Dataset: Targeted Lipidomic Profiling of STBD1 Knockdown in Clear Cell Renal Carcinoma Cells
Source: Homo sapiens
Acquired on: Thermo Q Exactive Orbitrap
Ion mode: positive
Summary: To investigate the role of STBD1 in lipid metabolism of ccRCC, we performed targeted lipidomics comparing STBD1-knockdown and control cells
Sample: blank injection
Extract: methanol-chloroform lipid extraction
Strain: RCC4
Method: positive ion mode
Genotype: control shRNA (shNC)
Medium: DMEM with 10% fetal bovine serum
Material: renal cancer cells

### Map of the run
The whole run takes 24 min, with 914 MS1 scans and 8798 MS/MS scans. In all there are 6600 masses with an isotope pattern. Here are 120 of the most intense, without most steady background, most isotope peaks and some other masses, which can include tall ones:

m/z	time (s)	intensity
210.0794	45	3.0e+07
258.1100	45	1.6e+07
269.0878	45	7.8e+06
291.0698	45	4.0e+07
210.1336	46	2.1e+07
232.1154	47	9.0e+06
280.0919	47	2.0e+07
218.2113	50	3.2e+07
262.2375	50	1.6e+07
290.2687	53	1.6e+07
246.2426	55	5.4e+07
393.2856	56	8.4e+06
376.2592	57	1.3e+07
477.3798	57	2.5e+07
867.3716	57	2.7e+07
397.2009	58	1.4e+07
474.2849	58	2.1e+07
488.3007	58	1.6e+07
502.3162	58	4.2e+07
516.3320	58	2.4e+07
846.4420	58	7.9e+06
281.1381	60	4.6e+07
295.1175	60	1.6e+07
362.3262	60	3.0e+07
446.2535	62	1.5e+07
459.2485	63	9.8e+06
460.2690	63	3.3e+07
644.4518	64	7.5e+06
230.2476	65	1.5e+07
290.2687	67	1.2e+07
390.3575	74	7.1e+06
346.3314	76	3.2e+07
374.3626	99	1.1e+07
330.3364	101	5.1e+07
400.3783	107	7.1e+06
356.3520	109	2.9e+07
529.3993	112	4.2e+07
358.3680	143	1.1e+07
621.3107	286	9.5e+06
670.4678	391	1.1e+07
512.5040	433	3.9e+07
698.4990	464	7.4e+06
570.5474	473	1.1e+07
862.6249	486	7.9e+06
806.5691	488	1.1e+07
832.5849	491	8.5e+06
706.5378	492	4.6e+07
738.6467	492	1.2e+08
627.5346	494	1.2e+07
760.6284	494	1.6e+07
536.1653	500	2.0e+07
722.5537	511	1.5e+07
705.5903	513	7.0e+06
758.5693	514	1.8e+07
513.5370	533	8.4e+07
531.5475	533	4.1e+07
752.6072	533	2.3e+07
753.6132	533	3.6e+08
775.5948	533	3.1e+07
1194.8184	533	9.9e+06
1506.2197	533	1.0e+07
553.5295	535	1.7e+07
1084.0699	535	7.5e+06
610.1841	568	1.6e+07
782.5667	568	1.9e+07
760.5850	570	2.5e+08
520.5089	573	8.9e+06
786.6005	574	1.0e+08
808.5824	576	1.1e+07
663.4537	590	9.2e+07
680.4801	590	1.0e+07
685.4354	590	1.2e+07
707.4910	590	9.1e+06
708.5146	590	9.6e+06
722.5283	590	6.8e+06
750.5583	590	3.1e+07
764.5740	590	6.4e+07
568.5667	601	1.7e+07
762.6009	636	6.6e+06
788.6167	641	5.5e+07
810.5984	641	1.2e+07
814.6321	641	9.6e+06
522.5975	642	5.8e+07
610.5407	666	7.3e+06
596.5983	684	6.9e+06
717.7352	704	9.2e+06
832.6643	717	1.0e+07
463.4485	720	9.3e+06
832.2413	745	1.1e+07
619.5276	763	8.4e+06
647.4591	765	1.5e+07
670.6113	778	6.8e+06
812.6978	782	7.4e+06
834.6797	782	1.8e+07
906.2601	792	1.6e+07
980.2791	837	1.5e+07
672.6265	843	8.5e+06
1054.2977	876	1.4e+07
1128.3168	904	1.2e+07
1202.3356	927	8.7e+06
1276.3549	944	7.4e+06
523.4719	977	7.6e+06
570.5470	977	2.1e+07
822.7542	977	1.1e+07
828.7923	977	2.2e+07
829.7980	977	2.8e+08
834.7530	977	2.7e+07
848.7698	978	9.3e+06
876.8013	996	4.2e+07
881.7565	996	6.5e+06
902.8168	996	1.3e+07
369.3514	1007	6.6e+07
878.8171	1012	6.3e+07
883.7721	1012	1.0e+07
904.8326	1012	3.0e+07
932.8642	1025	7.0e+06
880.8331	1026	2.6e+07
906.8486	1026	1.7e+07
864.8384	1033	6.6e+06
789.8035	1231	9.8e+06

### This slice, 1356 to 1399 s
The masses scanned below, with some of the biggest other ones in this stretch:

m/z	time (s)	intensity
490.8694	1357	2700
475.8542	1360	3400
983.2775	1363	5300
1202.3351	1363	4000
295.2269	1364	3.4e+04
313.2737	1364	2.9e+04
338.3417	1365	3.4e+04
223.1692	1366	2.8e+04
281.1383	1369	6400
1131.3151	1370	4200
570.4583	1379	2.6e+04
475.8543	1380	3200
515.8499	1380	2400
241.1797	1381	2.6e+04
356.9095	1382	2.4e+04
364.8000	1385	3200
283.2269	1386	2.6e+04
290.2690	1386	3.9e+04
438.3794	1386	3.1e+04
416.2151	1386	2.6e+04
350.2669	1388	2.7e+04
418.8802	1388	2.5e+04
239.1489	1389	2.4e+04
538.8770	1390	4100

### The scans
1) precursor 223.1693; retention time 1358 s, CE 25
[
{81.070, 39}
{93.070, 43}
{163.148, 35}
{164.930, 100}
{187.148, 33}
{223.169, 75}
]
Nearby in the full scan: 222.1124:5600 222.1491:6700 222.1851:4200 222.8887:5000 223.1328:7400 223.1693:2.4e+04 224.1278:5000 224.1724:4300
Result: Composition C14H23O2+; not identified further.
Fragment ions: 81.070 = C6H9+ (loss of C8H14O2); 93.070 = C7H9+ (loss of C7H14O2); 163.148 = C12H19+ (loss of C2H4O2); 187.148 = C14H19+ (loss of 2 H2O); 223.169 = C14H23O2+ (precursor)
Structure candidates for C14H22O2 [M+H]+, most likely first: CC1(C)CCCC2C3CC(=O)OC3CCC21 (0.12); CC12CCC3CCCCC3(C)C1CC(=O)O2 (0.09); 13-oxadispiro[4.1.57.35]pentadecan-14-one, O=C1CC2(CCCC2)CC2(CCCCC2)O1 (0.08); methyl 3-(4-methylpent-3-enyl)cyclohex-3-ene-1-carboxylate, COC(=O)C1CCC=C(CCC=C(C)C)C1 (0.04); [(6S)-6-methyl-9-tricyclo[6.2.1.02,7]undecanyl] acetate, CC(=O)OC1CC2CC1C1C(C)CCCC21 (0.03); not listed (0.64)

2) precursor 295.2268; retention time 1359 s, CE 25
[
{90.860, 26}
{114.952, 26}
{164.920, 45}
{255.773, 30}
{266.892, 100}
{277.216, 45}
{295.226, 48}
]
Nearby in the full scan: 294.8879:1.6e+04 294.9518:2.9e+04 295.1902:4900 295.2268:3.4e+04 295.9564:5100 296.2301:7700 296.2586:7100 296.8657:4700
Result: Ion formula probably C18H31O3+. This scan alone may not settle the call. Much of the strong signal is not assigned to this ion. The spectrum may be mixed.

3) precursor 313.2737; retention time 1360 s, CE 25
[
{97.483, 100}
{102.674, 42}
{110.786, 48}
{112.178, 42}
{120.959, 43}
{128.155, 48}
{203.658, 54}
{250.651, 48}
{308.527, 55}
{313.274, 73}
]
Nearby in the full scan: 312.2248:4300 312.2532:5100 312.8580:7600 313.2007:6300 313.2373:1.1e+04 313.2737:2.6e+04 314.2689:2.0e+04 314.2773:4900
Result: Ion formula probably C19H37O3+. This scan alone may not settle the call. Much of the strong signal is not assigned to this ion. The spectrum may be mixed.

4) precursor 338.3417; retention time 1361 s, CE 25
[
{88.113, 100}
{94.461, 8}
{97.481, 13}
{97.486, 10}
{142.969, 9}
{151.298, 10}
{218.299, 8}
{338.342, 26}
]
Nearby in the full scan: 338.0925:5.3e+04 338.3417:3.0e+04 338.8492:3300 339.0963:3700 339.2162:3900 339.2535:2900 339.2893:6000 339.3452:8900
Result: Likely formula C22H43NO ([M+H]+, ion C22H44NO+). This scan alone may not settle the call. The spectrum may be mixed.
Fragment ions: 88.113 = C5H14N+; 338.342 = C22H44NO+ (precursor)
Structure candidates for C22H43NO [M+H]+, most likely first: N-pentylheptadec-9-enamide, CCCCCCCC=CCCCCCCCC(=O)NCCCCC (0.36); not listed (0.64)

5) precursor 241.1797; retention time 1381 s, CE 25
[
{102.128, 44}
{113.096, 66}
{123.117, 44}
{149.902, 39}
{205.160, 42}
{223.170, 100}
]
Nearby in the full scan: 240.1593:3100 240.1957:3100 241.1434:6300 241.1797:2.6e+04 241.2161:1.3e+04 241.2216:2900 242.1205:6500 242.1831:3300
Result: Ion formula probably C14H25O3+.
Fragment ions: 113.096 = C7H13O+ (loss of C7H12O2); 123.117 = C9H15+ (loss of C5H10O3); 205.160 = C14H21O+ (loss of 2 H2O); 223.170 = C14H23O2+ (loss of H2O)

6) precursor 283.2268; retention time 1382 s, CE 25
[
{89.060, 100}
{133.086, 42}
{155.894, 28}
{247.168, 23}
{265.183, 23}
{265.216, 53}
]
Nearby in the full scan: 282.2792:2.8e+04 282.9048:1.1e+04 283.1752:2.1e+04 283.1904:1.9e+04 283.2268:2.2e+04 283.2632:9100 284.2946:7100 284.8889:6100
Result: Ion formula probably C17H31O3+. This scan alone may not settle the call. The spectrum may be mixed.

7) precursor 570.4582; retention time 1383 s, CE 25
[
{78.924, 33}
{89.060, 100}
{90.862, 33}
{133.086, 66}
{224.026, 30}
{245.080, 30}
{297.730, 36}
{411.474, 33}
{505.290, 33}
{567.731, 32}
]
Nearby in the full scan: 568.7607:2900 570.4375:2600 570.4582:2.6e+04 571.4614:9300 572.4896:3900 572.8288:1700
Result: Ion formula probably C29H64NO9+. This scan alone may not settle the call.

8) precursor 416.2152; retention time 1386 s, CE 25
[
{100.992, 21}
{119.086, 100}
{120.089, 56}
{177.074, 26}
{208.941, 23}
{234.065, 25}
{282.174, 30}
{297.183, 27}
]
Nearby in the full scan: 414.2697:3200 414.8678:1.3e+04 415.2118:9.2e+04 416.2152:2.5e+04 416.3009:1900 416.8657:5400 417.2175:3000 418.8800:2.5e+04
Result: Ion formula probably C24H31O6+. What was isolated is the M+1 isotope of that ion.

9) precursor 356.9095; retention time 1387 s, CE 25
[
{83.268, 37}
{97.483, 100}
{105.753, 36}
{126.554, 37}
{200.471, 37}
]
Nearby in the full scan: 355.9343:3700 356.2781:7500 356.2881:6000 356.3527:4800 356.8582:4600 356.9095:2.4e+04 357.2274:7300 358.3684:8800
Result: Reads as inorganic or metal-containing ion. This scan alone may not settle the call.

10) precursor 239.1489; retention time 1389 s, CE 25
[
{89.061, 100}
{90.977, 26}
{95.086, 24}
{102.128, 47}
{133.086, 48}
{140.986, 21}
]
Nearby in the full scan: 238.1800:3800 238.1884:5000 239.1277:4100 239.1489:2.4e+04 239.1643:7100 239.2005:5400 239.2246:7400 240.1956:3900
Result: Likely pentaethylene glycol, OCCOCCOCCOCCOCCO (C10H22O6, [M+H]+). The spectrum may be mixed.
Fragment ions: 89.061 = C4H9O2+ (piece *CCOCCO); 95.086 = C7H11+; 133.086 = C6H13O3+ (piece *CCOCCOCCO)
Structure candidates for C10H22O6 [M+H]+, most likely first: pentaethylene glycol, OCCOCCOCCOCCOCCO (0.72); not listed (0.28)

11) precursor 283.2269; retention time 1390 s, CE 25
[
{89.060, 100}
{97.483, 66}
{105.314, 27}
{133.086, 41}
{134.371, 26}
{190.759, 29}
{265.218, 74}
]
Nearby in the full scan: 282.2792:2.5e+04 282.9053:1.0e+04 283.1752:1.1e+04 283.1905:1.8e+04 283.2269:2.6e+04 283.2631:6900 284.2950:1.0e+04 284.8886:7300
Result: Ion formula probably C17H31O3+. The spectrum may be mixed.
Fragment ions: 265.218 = C17H29O2+ (loss of H2O)

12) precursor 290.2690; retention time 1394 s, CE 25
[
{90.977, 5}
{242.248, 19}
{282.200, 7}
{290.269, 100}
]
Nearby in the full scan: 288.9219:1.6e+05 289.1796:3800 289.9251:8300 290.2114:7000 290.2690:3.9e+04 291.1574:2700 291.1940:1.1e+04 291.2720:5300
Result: Ion formula probably C16H36NO3+.
Fragment ions: 242.248 = C15H32NO+ (loss of CH4O2); 290.269 = C16H36NO3+ (precursor)

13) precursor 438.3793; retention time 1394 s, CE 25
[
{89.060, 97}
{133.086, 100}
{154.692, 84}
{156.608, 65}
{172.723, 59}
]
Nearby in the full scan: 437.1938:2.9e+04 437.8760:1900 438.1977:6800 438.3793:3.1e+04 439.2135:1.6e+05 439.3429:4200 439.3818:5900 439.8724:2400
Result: Ion formula probably C23H52NO6+. This scan alone may not settle the call.

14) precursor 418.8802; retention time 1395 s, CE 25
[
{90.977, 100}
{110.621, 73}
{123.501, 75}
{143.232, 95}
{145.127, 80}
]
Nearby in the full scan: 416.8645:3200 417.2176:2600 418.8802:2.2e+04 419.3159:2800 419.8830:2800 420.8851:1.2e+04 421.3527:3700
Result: Reads as inorganic or metal-containing ion. This scan alone may not settle the call.

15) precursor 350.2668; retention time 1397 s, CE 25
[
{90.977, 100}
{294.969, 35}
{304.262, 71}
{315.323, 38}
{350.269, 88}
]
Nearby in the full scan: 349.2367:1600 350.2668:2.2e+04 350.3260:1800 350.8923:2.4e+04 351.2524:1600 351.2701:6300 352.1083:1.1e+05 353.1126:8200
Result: Ion formula probably C19H37NNaO3+. This scan alone may not settle the call. Much of the strong signal is not assigned to this ion.

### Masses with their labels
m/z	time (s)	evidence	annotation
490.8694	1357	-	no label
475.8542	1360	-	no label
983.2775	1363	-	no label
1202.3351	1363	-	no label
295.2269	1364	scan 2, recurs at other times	tentatively C18H31O3+ (the spectrum may be mixed) (perhaps background, or a peak's tail)
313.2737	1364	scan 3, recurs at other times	tentatively C19H37O3+ (the spectrum may be mixed) (perhaps background, or a peak's tail)
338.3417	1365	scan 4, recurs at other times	probably C22H43NO [M+H]+ (the spectrum may be mixed) (perhaps background, or a peak's tail)
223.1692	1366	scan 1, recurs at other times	C14H23O2+ (perhaps background, or a peak's tail)
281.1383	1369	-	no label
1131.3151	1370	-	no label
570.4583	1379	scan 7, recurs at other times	tentatively C29H64NO9+ (perhaps background, or a peak's tail)
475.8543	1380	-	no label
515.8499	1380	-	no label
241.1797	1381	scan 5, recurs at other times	tentatively C14H25O3+ (perhaps background, or a peak's tail)
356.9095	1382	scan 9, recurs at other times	probably an inorganic or metal-containing ion (perhaps background, or a peak's tail)
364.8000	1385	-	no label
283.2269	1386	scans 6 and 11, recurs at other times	tentatively C17H31O3+ (the spectrum may be mixed) (perhaps background, or a peak's tail)
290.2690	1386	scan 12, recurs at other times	tentatively C16H36NO3+ (perhaps background, or a peak's tail)
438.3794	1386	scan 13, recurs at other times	tentatively C23H52NO6+ (perhaps background, or a peak's tail)
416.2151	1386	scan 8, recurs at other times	perhaps an isotope peak of C24H31O6+ (perhaps background, or a peak's tail)
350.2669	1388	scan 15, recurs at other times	tentatively C19H37NNaO3+ (the spectrum may be mixed) (perhaps background, or a peak's tail)
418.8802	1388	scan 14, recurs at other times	probably an inorganic or metal-containing ion (perhaps background, or a peak's tail)
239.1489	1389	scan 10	likely pentaethylene glycol, C10H22O6 [M+H]+ (the spectrum may be mixed), usually a lab contaminant
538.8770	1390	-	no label